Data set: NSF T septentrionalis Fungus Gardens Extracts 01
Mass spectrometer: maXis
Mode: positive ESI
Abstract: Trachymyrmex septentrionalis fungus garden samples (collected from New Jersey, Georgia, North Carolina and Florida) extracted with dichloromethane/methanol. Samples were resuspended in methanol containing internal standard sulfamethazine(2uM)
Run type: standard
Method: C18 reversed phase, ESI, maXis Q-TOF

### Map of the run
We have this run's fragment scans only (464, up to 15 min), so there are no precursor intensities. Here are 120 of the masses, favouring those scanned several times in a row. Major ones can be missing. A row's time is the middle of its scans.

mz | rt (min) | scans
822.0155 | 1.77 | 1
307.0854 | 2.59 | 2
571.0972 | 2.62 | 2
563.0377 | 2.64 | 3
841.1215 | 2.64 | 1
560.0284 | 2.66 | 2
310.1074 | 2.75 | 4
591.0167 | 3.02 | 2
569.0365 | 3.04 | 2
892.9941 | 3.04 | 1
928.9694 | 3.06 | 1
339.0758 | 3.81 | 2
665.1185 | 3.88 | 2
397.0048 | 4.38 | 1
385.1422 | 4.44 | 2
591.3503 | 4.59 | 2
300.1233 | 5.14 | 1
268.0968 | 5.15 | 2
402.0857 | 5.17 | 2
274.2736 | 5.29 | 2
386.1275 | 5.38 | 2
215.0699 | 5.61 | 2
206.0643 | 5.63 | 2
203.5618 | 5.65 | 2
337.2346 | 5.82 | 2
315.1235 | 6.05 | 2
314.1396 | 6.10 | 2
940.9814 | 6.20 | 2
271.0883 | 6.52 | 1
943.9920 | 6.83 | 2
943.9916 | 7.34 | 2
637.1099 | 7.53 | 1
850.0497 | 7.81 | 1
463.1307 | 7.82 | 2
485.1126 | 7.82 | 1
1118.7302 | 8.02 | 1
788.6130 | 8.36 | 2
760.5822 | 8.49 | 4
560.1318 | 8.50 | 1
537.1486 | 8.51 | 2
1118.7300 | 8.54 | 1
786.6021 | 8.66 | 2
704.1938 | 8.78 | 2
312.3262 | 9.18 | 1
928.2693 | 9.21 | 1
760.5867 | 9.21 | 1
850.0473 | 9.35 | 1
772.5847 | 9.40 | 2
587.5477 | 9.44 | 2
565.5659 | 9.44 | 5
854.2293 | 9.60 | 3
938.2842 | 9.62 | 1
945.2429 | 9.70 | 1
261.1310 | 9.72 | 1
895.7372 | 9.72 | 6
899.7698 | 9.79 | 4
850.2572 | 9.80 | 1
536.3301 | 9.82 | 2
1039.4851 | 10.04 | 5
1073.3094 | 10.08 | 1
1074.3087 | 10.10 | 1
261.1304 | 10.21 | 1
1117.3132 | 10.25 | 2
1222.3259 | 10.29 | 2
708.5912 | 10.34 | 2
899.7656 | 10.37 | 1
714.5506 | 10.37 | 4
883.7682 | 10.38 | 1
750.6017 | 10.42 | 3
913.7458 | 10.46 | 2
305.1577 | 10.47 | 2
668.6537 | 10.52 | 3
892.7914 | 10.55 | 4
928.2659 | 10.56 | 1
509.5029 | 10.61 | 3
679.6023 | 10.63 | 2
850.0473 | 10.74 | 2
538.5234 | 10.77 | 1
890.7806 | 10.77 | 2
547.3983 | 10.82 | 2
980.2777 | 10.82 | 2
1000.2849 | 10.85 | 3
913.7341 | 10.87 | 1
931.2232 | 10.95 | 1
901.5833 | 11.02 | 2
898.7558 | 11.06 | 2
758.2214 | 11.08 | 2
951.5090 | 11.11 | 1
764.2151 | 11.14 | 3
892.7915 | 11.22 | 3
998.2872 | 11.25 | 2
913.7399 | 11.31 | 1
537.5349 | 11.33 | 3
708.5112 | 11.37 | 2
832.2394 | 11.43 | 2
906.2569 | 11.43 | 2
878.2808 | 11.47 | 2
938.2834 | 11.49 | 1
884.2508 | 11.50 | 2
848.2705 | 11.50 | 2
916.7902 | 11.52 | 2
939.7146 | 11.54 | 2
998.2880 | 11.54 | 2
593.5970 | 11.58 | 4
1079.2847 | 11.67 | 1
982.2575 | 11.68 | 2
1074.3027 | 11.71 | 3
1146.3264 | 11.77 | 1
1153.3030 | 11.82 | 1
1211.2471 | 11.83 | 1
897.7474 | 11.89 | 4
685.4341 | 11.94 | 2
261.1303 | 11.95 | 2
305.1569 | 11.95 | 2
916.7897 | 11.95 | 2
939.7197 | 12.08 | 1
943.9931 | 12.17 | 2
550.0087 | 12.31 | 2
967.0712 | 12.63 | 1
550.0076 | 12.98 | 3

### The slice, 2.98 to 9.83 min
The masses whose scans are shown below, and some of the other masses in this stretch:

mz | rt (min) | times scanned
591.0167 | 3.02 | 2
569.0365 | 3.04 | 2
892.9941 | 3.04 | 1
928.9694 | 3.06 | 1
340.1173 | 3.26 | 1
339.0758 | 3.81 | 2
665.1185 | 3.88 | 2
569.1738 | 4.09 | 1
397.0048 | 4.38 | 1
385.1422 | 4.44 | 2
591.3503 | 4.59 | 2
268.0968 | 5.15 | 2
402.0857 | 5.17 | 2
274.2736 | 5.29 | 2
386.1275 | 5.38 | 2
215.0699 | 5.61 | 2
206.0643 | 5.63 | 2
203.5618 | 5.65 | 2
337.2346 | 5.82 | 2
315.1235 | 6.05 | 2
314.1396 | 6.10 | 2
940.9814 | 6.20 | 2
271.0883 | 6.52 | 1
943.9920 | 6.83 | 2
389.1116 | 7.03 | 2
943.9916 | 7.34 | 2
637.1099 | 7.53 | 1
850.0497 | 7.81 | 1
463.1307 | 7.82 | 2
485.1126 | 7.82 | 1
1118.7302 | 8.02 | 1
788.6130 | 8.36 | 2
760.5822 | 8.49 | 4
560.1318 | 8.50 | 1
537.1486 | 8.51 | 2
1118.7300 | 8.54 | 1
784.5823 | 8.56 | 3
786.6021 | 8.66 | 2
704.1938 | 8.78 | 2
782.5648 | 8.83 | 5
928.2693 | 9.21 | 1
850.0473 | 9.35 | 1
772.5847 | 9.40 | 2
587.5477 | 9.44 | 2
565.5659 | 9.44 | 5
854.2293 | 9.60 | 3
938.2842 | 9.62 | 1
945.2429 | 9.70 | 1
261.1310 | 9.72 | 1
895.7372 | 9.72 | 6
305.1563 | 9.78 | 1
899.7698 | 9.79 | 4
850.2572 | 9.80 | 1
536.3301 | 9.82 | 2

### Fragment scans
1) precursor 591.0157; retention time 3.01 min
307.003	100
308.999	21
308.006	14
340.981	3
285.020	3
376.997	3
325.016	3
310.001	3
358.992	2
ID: The ion is C20H18Cl2N8NaO4S2+.

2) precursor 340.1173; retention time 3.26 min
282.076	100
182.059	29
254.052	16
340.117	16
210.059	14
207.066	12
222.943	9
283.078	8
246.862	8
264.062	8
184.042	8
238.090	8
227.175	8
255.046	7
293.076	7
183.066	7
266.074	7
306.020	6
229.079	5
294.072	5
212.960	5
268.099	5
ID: Ion formula probably C19H18NO5+. (p = 0.64).
Annotated peaks: 340.117 C19H18NO5+ (precursor); 282.076 C16H12NO4+; 207.066 C11H11O4+; 183.066 C9H11O4+

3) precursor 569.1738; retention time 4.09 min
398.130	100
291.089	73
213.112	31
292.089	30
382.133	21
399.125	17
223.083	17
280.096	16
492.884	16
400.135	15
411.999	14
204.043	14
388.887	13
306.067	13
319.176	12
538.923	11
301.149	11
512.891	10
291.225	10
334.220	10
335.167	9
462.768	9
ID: No confident formula. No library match.

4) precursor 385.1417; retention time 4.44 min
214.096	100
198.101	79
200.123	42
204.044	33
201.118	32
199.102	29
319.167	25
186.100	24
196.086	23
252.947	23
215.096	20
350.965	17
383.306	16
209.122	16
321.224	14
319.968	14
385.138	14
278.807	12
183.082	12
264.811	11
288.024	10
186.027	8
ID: Ion formula probably C18H21N6O2S+. A better scan would help confirm this.

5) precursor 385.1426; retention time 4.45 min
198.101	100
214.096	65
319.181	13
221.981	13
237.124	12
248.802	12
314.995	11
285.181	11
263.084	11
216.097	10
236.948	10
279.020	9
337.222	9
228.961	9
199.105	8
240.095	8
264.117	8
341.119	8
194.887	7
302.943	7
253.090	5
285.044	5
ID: Ion formula probably C18H21N6O2S+. A better scan would help confirm this.

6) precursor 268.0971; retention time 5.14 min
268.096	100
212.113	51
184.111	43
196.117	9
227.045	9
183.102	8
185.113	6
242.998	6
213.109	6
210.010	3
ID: The ion is C16H14NO3+. A better scan would help confirm this.

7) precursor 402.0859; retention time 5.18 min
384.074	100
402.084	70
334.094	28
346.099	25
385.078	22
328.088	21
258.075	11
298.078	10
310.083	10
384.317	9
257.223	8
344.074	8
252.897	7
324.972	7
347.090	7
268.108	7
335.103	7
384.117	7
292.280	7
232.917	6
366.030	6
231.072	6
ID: No confident formula. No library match.

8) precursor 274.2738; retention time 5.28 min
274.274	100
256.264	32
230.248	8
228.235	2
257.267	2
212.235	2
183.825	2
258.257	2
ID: Likely Lauryldiethanolamine, CCCCCCCCCCCCN(CCO)CCO or a close isomer (C16H35NO2, [M+H]+). (p = 0.70).
Annotated peaks: 274.274 C16H36NO2+ (precursor); 256.264 C16H34NO+; 230.248 C14H32NO+

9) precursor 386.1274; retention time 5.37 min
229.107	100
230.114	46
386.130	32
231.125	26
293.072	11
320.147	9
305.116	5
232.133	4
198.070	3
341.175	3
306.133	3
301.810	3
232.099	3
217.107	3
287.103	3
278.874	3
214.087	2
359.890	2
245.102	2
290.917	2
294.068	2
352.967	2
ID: The ion is C18H20N5O3S+. A better scan would help confirm this.

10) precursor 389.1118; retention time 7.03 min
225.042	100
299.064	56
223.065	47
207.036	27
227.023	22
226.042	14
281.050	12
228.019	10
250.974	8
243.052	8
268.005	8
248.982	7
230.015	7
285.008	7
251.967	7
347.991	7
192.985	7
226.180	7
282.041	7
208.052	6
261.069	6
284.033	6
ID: No confident formula. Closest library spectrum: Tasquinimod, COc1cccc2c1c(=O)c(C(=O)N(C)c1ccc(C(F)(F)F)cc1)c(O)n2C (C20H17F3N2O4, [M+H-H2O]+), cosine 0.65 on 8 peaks; too weak to name it.

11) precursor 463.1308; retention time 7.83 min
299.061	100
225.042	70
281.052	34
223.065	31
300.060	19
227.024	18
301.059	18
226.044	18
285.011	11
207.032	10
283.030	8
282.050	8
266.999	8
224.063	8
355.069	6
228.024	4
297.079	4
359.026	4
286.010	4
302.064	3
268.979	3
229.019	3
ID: No confident formula. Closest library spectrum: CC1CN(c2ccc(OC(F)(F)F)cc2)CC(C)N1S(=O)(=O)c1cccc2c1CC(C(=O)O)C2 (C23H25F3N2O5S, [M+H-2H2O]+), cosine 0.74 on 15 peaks; too weak to name it.

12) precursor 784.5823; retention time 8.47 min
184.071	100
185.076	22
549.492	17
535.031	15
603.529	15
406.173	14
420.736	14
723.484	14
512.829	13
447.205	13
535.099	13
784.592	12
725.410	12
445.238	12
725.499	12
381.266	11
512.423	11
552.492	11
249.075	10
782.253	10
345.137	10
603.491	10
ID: Ion formula probably C44H83NO8P+.

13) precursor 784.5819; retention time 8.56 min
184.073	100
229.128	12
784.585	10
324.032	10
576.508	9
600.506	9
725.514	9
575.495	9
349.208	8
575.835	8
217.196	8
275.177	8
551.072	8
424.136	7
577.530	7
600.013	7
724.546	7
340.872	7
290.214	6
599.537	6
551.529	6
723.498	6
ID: C44H83NO8P+; most likely C44H82NO8P as [M+H]+. No structure assigned. (p = 0.74).
Annotated peaks: 784.585 C44H83NO8P+ (precursor); 725.514 C41H74O8P+; 599.537 C40H71O3+; 577.530 C34H74O4P+; 275.177 C14H28O3P+; 184.073 C5H15NO4P+

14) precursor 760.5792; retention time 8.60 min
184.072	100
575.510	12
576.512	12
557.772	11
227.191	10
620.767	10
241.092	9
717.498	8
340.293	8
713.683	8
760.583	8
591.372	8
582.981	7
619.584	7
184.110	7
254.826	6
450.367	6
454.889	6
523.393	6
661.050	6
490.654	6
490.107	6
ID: Ion formula probably C42H81NO8P+. What was isolated is the M+2 isotope of that ion. (p = 0.50)

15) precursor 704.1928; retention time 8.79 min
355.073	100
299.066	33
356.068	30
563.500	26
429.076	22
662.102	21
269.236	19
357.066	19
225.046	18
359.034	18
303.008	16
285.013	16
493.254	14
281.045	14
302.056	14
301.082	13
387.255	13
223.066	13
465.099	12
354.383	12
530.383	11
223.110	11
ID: Reads as siloxane background ion. A better scan would help confirm this. (p = 0.93)

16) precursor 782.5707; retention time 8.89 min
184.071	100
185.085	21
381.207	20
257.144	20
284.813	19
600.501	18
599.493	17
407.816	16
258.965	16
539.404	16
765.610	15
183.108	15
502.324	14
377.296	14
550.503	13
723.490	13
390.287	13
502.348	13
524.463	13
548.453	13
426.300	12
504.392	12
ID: Ion formula probably C44H81NO8P+.

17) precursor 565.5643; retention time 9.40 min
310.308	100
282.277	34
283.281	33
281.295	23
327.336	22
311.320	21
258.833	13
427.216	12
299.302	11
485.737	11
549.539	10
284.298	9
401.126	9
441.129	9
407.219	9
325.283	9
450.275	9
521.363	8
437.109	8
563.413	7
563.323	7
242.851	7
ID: The ion is C36H73N2O2+. A better scan would help confirm this.

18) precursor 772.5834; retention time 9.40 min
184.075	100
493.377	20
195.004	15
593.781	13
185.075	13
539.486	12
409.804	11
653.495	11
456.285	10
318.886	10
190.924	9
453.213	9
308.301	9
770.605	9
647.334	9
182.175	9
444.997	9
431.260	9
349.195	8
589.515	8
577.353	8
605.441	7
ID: Ion formula probably C43H83NO8P+.
Annotated peaks: 653.495 C41H68NO3P+•; 493.377 C29H51NO5+•; 456.285 C24H43NO5P+; 184.075 C12H10NO+

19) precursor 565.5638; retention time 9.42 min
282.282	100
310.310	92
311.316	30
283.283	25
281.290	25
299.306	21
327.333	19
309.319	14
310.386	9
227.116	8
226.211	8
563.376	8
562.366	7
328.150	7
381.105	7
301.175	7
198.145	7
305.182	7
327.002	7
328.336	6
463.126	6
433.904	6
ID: The ion is C36H73N2O2+. A better scan would help confirm this.

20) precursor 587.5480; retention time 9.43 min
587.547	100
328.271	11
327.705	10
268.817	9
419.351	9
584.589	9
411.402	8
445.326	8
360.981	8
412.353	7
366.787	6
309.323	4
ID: The ion is C36H72N2NaO2+. Another ion of the same compound would help confirm this.

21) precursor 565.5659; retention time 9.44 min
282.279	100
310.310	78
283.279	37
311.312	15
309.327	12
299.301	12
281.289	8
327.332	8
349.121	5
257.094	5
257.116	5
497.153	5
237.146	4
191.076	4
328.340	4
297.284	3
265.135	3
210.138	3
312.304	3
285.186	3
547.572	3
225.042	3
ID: Likely N-[2-(hexadecanoylamino)ethyl]octadecanamide, CCCCCCCCCCCCCCCCCC(=O)NCCNC(=O)CCCCCCCCCCCCCCC or a close isomer (C36H72N2O2, [M+H]+). (p = 0.74). Class: Fatty Acyls. A better scan would help confirm this.
Annotated peaks: 310.310 C20H40NO+; 309.327 C20H41N2+; 282.279 C18H36NO+

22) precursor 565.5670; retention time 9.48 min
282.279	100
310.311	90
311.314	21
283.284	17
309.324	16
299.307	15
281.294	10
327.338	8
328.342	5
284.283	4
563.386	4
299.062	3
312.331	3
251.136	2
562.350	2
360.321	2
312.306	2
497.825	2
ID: Likely N-[2-(hexadecanoylamino)ethyl]octadecanamide, CCCCCCCCCCCCCCCCCC(=O)NCCNC(=O)CCCCCCCCCCCCCCC or a close isomer (C36H72N2O2, [M+H]+). (p = 0.74). Class: Fatty Acyls. A better scan would help confirm this.
Annotated peaks: 310.311 C20H40NO+; 299.307 C18H39N2O+; 282.279 C18H36NO+; 281.294 C18H37N2+

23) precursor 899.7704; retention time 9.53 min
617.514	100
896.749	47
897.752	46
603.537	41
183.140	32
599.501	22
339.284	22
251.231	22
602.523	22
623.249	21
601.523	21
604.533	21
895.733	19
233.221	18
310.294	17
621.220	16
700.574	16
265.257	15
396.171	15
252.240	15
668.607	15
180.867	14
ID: Ion formula probably C57H103O7+.

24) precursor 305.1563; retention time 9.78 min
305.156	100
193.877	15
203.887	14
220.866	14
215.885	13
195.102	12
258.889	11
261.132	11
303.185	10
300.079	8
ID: Ion formula probably C12H26NaO7+.

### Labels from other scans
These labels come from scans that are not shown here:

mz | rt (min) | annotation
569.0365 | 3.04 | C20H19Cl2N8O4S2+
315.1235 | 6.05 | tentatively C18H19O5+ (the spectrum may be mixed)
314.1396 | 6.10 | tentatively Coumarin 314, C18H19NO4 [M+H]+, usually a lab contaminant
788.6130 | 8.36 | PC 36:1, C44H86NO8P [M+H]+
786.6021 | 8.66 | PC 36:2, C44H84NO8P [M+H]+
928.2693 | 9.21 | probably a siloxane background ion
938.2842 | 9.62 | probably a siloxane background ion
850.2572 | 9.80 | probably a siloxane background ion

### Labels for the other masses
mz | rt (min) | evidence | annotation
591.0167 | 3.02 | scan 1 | probably C20H18Cl2N8NaO4S2+
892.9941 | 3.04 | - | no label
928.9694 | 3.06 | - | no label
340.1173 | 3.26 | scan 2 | tentatively C19H18NO5+
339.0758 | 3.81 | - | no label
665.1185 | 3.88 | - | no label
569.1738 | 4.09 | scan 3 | no label
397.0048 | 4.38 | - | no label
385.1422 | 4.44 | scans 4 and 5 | tentatively C18H21N6O2S+
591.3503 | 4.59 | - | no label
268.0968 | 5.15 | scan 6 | probably C16H14NO3+
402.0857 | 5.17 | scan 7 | no label
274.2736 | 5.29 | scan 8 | likely Lauryldiethanolamine or an isomer, C16H35NO2 [M+H]+, usually a lab contaminant
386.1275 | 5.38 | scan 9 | probably C18H20N5O3S+
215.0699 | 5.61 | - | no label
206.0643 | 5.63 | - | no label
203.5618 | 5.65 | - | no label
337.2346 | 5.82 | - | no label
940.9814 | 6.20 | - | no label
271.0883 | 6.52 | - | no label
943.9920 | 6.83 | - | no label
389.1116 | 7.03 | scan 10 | no label
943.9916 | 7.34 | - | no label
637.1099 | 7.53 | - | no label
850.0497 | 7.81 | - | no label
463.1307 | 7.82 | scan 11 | no label
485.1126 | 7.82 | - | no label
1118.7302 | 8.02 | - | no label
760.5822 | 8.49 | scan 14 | perhaps an isotope peak of C42H81NO8P+
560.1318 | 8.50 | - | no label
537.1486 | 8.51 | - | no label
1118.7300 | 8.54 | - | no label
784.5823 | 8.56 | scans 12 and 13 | probably C44H82NO8P [M+H]+
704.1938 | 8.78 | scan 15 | probably a siloxane background ion
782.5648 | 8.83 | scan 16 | tentatively C44H81NO8P+
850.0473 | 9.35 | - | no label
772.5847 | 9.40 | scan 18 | tentatively C43H83NO8P+
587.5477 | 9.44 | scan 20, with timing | probably [M+Na]+ of the molecule that gives 565.5659 (likely N-[2-(hexadecanoylamino)ethyl]octadecanamide or an isomer), usually a lab contaminant
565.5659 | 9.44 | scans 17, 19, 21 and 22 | likely N-[2-(hexadecanoylamino)ethyl]octadecanamide or an isomer, C36H72N2O2 [M+H]+, usually a lab contaminant
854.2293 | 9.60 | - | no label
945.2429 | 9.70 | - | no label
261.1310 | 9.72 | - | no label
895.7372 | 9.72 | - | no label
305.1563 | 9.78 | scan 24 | tentatively C12H26NaO7+
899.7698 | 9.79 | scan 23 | tentatively C57H103O7+
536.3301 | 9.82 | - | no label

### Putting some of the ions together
- At 9.44 min, 2 masses probably come from one molecule, likely N-[2-(hexadecanoylamino)ethyl]octadecanamide or an isomer (C36H72N2O2), usually a lab contaminant: 565.5659 [M+H]+ and 587.5477 [M+Na]+.